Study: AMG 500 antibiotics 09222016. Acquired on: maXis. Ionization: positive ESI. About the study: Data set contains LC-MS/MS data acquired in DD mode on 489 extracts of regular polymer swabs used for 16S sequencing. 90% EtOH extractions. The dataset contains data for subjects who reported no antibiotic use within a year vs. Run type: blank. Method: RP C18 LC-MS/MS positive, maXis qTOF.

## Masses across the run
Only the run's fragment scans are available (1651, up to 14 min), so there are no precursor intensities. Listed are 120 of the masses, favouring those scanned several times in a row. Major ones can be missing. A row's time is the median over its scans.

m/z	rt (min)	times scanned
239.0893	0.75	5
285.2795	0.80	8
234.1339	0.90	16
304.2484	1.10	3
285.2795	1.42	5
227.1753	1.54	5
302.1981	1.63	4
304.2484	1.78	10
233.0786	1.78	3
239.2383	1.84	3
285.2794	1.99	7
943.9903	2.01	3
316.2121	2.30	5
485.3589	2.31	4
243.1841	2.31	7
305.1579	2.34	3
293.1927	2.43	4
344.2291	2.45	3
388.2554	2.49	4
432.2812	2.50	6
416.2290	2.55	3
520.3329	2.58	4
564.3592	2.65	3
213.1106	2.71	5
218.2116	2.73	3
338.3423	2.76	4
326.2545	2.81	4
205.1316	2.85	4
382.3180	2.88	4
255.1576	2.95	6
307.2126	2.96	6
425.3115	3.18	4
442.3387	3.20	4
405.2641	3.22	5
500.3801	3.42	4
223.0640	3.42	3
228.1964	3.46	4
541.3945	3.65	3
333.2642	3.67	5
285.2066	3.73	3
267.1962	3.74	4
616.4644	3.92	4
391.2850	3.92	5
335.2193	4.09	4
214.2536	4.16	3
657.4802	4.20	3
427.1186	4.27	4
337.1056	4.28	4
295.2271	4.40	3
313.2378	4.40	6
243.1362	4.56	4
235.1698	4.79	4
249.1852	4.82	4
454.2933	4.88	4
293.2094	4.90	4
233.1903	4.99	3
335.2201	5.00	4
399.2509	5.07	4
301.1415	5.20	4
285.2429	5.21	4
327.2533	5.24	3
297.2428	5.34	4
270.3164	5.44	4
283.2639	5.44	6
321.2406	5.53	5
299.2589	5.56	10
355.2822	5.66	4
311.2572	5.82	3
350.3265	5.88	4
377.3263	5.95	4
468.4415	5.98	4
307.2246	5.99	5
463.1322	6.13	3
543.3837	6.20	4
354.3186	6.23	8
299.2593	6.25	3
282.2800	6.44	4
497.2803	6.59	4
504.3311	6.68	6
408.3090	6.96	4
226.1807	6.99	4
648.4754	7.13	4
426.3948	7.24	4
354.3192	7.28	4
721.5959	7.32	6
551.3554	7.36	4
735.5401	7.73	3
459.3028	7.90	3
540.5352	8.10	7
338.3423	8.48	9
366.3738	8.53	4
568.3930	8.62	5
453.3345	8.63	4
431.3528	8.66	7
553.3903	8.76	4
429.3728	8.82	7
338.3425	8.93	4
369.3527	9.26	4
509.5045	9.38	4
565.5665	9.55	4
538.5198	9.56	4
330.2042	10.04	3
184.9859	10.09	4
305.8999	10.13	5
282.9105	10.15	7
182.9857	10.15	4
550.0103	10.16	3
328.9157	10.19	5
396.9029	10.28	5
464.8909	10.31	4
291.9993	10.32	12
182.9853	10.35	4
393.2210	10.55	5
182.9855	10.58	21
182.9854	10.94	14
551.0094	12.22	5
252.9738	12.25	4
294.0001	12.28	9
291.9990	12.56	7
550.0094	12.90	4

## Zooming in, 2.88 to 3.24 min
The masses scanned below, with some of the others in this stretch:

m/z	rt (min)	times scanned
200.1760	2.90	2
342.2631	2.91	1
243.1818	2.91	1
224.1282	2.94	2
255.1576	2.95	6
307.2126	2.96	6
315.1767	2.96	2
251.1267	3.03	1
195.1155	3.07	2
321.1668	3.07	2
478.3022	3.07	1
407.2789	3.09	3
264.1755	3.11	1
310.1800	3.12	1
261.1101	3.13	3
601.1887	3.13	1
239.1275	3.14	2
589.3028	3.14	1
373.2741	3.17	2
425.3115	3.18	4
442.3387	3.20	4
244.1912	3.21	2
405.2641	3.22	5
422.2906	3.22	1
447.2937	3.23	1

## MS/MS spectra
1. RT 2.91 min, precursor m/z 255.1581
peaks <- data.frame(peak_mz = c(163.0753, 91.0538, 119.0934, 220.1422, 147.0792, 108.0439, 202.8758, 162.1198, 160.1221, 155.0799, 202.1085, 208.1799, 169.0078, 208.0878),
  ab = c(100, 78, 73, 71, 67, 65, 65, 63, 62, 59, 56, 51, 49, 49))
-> Fragments with one fitting formula: 91.0538 C7H7+.

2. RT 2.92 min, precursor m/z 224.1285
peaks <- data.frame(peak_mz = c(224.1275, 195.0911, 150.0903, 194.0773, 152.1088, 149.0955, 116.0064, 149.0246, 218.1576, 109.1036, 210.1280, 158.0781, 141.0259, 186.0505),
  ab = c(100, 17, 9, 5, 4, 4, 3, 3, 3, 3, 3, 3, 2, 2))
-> Tentative composition C12H18NO3+.

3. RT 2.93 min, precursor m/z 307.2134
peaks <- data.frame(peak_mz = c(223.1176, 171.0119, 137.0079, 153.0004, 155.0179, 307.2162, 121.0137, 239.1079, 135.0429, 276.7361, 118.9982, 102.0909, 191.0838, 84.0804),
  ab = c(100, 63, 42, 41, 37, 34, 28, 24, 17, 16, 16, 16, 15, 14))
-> Fragments with one fitting formula: 84.0804 C5H10N+.

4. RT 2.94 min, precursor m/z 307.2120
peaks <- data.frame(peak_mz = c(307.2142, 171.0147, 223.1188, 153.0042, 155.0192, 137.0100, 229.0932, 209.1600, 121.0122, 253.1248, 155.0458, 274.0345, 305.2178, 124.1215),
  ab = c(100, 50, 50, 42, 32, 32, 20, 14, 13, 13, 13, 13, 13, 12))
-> Unassigned.

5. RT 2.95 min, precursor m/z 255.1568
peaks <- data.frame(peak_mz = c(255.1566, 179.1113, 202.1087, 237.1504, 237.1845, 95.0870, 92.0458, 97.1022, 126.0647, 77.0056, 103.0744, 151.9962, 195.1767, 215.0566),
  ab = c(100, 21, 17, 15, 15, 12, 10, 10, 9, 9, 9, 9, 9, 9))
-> Fragments with one fitting formula: 97.1022 C7H13+.

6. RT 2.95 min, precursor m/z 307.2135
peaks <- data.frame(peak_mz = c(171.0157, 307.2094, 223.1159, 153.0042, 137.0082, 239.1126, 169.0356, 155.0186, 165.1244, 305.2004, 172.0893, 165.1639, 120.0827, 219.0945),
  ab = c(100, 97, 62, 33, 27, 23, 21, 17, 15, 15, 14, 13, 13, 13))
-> Fragments with one fitting formula: 165.1639 C12H21+.

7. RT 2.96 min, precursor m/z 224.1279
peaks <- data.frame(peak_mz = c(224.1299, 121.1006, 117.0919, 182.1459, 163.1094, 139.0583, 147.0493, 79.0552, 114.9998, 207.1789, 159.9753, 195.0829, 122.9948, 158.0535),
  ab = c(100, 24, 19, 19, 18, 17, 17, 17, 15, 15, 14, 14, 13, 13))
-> Fragments with one fitting formula: 121.1006 C9H13+, 117.0919 C6H13O2+, 79.0552 C6H7+.

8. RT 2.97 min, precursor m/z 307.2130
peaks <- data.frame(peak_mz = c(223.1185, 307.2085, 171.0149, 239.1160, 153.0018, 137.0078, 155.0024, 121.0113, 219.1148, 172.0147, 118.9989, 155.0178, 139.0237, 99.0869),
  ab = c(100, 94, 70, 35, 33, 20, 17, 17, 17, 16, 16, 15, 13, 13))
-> Unknown.

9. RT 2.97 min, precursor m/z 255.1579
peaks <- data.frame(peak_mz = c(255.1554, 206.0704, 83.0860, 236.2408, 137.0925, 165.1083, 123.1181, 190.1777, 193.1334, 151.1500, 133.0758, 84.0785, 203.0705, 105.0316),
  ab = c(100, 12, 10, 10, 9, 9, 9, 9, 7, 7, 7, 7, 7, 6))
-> Fragments with one fitting formula: 133.0758 C8H9N2+, 83.0860 C6H11+.

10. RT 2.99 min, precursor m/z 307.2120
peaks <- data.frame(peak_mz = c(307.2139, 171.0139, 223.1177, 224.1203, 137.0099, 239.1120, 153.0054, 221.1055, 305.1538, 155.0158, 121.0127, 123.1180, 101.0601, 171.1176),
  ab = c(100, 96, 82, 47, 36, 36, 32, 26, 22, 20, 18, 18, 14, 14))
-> Fragments with one fitting formula: 101.0601 C5H9O2+.

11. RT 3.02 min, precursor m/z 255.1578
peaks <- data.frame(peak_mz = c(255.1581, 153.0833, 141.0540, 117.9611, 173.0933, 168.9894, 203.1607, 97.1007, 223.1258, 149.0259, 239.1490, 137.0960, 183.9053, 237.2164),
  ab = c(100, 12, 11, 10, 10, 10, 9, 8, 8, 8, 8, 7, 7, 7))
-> Tentative composition C14H23O4+. This scan alone may not settle the call.

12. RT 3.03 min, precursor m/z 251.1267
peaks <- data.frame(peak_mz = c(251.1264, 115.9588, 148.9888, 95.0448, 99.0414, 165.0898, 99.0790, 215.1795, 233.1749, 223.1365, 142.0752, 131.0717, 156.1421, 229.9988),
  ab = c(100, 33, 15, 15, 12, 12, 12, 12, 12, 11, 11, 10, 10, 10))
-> Tentative composition C12H20NaO4+. Another ion of the same compound would help confirm this.

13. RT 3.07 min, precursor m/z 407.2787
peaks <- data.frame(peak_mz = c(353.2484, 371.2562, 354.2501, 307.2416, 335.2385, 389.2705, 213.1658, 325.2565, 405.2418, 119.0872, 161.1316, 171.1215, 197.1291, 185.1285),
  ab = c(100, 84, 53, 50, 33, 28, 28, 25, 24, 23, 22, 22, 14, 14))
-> Composition C24H39O5+; not identified further. Confidence 1.00. Class: Steroids and steroid derivatives.
Peak formulas, by exact mass:
  161.1316 = C12H17+
  307.2416 = C23H31+
  335.2385 = C24H31O+
  353.2484 = C24H33O2+ loss of 3 H2O
  371.2562 = C24H35O3+ loss of 2 H2O
  389.2705 = C24H37O4+ loss of H2O

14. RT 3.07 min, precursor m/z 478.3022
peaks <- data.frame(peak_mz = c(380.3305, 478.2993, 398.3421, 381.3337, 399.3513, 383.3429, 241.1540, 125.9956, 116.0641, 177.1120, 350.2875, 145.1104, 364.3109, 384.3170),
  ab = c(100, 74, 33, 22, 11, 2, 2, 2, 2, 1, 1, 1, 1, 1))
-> Tentative composition C27H44NO4S+. Confidence 0.63. Class: Steroids and steroid derivatives.
Peak formulas, by exact mass:
  380.3305 = C27H42N+ loss of H2O4S
  398.3421 = C27H44NO+ loss of SO3
  478.2993 = precursor

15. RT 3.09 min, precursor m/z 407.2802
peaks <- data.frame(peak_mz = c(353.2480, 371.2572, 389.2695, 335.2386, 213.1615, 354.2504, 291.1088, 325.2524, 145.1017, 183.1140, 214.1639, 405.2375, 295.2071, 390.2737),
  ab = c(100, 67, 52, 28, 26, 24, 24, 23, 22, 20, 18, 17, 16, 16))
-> Composition C24H39O5+; not identified further. Confidence 0.99. Class: Steroids and steroid derivatives.
Peak formulas, by exact mass:
  145.1017 = C11H13+
  295.2071 = C21H27O+
  325.2524 = C23H33O+
  335.2386 = C24H31O+
  353.2480 = C24H33O2+ loss of 3 H2O
  371.2572 = C24H35O3+ loss of 2 H2O
  389.2695 = C24H37O4+ loss of H2O

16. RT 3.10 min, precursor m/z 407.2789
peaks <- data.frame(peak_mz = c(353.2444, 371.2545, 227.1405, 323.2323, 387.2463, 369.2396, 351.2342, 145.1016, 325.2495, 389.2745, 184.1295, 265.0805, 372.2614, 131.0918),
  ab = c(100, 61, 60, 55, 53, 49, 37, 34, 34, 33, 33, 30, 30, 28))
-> Composition C24H39O5+; not identified further. This scan alone may not settle the call. Much of the strong signal is not assigned to this ion.

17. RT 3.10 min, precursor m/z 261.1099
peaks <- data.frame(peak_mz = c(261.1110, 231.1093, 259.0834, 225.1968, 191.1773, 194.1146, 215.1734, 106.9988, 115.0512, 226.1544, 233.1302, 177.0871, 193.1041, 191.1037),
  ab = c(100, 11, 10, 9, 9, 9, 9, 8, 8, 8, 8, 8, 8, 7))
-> Tentative composition C13H18NaO4+. This scan alone may not settle the call.

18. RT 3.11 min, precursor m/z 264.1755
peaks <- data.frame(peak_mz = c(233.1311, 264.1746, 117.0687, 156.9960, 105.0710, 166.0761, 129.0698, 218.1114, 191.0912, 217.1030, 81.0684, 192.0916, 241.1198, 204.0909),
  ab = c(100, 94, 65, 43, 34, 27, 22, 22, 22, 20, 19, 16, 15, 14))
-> Tentative composition C19H22N+. This scan alone may not settle the call.

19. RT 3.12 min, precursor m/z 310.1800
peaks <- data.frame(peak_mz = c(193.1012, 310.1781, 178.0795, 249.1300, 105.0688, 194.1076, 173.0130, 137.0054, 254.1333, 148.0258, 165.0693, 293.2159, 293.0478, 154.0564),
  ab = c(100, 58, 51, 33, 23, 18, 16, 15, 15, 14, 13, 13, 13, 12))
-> Composition C20H24NO2+; not identified further.

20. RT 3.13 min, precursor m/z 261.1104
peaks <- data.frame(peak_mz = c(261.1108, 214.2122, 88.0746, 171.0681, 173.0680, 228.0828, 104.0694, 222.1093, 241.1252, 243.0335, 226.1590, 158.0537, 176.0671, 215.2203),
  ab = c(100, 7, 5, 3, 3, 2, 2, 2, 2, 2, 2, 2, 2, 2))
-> Tentative composition C13H18NaO4+. This scan alone may not settle the call.

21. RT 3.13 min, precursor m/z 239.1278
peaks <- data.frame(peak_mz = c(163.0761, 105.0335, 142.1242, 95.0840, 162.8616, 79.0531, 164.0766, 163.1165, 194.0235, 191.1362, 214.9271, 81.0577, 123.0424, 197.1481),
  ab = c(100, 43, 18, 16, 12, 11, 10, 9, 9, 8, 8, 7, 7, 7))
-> Ion C13H19O4+, likely [M+H]+ of C13H18O4; structure open. Confidence 0.93. Class: Benzene and substituted derivatives.
Peak formulas, by exact mass:
  105.0335 = C7H5O+ loss of C6H14O3
  163.0761 = C10H11O2+ loss of C3H8O2
Candidates for C13H18O4 [M+H]+, with the chance of each:
  1-(2-hydroxypropoxy)propan-2-yl benzoate, CC(O)COCC(C)OC(=O)c1ccccc1, p=0.14
  1-(1-hydroxypropan-2-yloxy)propan-2-yl benzoate, CC(CO)OCC(C)OC(=O)c1ccccc1, p=0.10
  other, p=0.76

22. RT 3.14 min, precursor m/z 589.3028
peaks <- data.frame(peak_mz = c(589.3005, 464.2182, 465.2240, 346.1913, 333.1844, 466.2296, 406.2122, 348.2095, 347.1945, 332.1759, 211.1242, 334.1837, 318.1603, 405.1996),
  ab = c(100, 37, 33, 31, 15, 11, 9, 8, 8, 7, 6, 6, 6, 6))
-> Ion C33H41N4O6+, likely [M+H]+ of C33H40N4O6; structure open. Confidence 0.83. Class: Tetrapyrroles and derivatives.
Peak formulas, by exact mass:
  211.1242 = C14H15N2+
  318.1603 = C20H20N3O+
  332.1759 = C21H22N3O+
  333.1844 = C23H25O2+
  346.1913 = C22H24N3O+
  348.2095 = C24H28O2+•
  405.1996 = C21H29N2O6+ loss of C12H12N2
  406.2122 = C24H28N3O3+ loss of C9H13NO3
  464.2182 = C26H30N3O5+ loss of C7H11NO
  465.2240 = C28H33O6+ loss of C5H8N4
  589.3005 = precursor
Candidates for C33H40N4O6 [M+H]+, with the chance of each:
  CC=C1C(=CC2=NC(=Cc3[nH]c(CC4NC(=O)C(CC)=C4C)c(C)c3CCC(=O)O)C(CCC(=O)O)=C2C)NC(=O)C1C (in silico), p=0.10
  other, p=0.90

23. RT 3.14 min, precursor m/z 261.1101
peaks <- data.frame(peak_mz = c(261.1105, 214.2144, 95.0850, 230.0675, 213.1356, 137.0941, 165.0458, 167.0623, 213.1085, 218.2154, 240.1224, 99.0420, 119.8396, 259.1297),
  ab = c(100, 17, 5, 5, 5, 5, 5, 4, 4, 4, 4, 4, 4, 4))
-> Comes out with scan 21, and the two masses fit one molecule, C13H18O4, as [M+H]+ there and [M+Na]+ here. The ion is then C13H18NaO4+.

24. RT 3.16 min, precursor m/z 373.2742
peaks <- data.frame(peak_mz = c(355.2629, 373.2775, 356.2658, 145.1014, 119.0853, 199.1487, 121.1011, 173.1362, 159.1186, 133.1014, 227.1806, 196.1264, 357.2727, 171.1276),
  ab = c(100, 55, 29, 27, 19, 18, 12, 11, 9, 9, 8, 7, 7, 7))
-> Losses from the precursor: H2O to 355.2629. Fragments with one fitting formula: 145.1014 C11H13+, 133.1014 C10H13+, 121.1011 C9H13+, 119.0853 C9H11+. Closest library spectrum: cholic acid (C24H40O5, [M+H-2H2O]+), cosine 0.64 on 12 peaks; too weak to name it.

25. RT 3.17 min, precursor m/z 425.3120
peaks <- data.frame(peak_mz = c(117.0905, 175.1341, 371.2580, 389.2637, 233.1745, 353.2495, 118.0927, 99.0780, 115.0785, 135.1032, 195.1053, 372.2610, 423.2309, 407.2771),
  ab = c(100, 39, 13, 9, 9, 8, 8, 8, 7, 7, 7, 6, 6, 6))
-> [M+H]+ of C21H44O8, probably PPG (7), CC(O)COC(C)COC(C)COC(C)COC(C)COC(C)COC(C)CO. Confidence 0.83.
Peak formulas, by exact mass:
  117.0905 = C6H13O2+
  233.1745 = C12H25O4+ loss of C9H20O4
Candidates for C21H44O8 [M+H]+, with the chance of each:
  PPG (7), CC(O)COC(C)COC(C)COC(C)COC(C)COC(C)COC(C)CO, p=0.83
  other, p=0.17

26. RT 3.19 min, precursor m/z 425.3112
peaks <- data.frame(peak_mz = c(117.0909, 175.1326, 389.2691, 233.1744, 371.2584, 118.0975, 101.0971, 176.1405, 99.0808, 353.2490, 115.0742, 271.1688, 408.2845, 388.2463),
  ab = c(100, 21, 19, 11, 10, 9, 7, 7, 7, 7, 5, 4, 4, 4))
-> [M+H]+ of C21H44O8; best candidate, uncertain: PPG (7), CC(O)COC(C)COC(C)COC(C)COC(C)COC(C)COC(C)CO. Confidence 0.62. Class: Organooxygen compounds.
Peak formulas, by exact mass:
  99.0808 = C6H11O+
  101.0971 = C6H13O+
  117.0909 = C6H13O2+
  175.1326 = C9H19O3+
  233.1744 = C12H25O4+ loss of C9H20O4
Candidates for C21H44O8 [M+H]+, with the chance of each:
  PPG (7), CC(O)COC(C)COC(C)COC(C)COC(C)COC(C)COC(C)CO, p=0.62
  CC(O)COCC(C)OCC(C)OCC(C)OCC(C)OCC(C)OCC(C)O, p=0.07
  OCCCOCCCOCCCOCCCOCCCOCCCOCCCO, p=0.06
  other, p=0.25

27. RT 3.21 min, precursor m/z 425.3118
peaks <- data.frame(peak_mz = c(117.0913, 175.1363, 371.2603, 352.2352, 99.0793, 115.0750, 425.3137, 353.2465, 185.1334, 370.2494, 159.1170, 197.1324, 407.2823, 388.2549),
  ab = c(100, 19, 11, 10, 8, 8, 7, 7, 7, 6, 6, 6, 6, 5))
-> [M+H]+ of C21H44O8; best candidate, uncertain: PPG (7), CC(O)COC(C)COC(C)COC(C)COC(C)COC(C)COC(C)CO. Confidence 0.52. Class: Organooxygen compounds.
Peak formulas, by exact mass:
  115.0750 = C6H11O2+
  117.0913 = C6H13O2+
  159.1170 = C12H15+
  185.1334 = C14H17+
  197.1324 = C15H17+
  425.3137 = precursor
Candidates for C21H44O8 [M+H]+, with the chance of each:
  PPG (7), CC(O)COC(C)COC(C)COC(C)COC(C)COC(C)COC(C)CO, p=0.52
  CC(O)COCC(C)OCC(C)OCC(C)OCC(C)OCC(C)OCC(C)O, p=0.14
  other, p=0.34

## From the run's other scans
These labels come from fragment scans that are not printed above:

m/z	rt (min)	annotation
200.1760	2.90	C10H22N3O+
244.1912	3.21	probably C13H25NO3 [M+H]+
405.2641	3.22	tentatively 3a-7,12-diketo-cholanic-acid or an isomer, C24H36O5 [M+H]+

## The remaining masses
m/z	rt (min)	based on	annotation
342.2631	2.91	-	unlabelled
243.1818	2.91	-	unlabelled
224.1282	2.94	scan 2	tentatively C12H18NO3+
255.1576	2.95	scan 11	tentatively C14H23O4+
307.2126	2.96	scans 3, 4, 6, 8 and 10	unlabelled
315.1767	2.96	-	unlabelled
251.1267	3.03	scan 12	tentatively C12H20NaO4+
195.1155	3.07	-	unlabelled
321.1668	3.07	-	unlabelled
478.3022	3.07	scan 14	tentatively C27H44NO4S+
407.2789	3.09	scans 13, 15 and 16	C24H39O5+
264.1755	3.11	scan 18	tentatively C19H22N+
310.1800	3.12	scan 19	probably C20H24NO2+
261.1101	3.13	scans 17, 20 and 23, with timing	probably [M+Na]+ of the molecule that gives 239.1275 (C13H18O4)
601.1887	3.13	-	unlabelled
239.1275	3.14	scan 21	probably C13H18O4 [M+H]+
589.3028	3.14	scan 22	probably C33H40N4O6 [M+H]+
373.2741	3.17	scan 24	unlabelled
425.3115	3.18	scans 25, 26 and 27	likely PPG (7), C21H44O8 [M+H]+, usually a lab contaminant
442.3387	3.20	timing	probably [M+NH4]+ of the molecule that gives 425.3115 (likely PPG (7)), usually a lab contaminant
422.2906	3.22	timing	probably [M+NH4]+ of the molecule that gives 405.2641 (tentatively 3a-7,12-diketo-cholanic-acid or an isomer)
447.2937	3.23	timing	probably [M+Na]+ of the molecule that gives 425.3115 (likely PPG (7)), usually a lab contaminant

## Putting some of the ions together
- At 3.14 min, 2 masses probably come from one molecule, C13H18O4: 239.1275 [M+H]+ and 261.1101 [M+Na]+.
- At 3.18 min, 3 masses probably come from one molecule, likely PPG (7) (C21H44O8), usually a lab contaminant: 425.3115 [M+H]+, 447.2937 [M+Na]+ and 442.3387 [M+NH4]+.
- At 3.22 min, 2 masses probably come from one molecule, tentatively 3a-7,12-diketo-cholanic-acid or an isomer (C24H36O5): 405.2641 [M+H]+ and 422.2906 [M+NH4]+.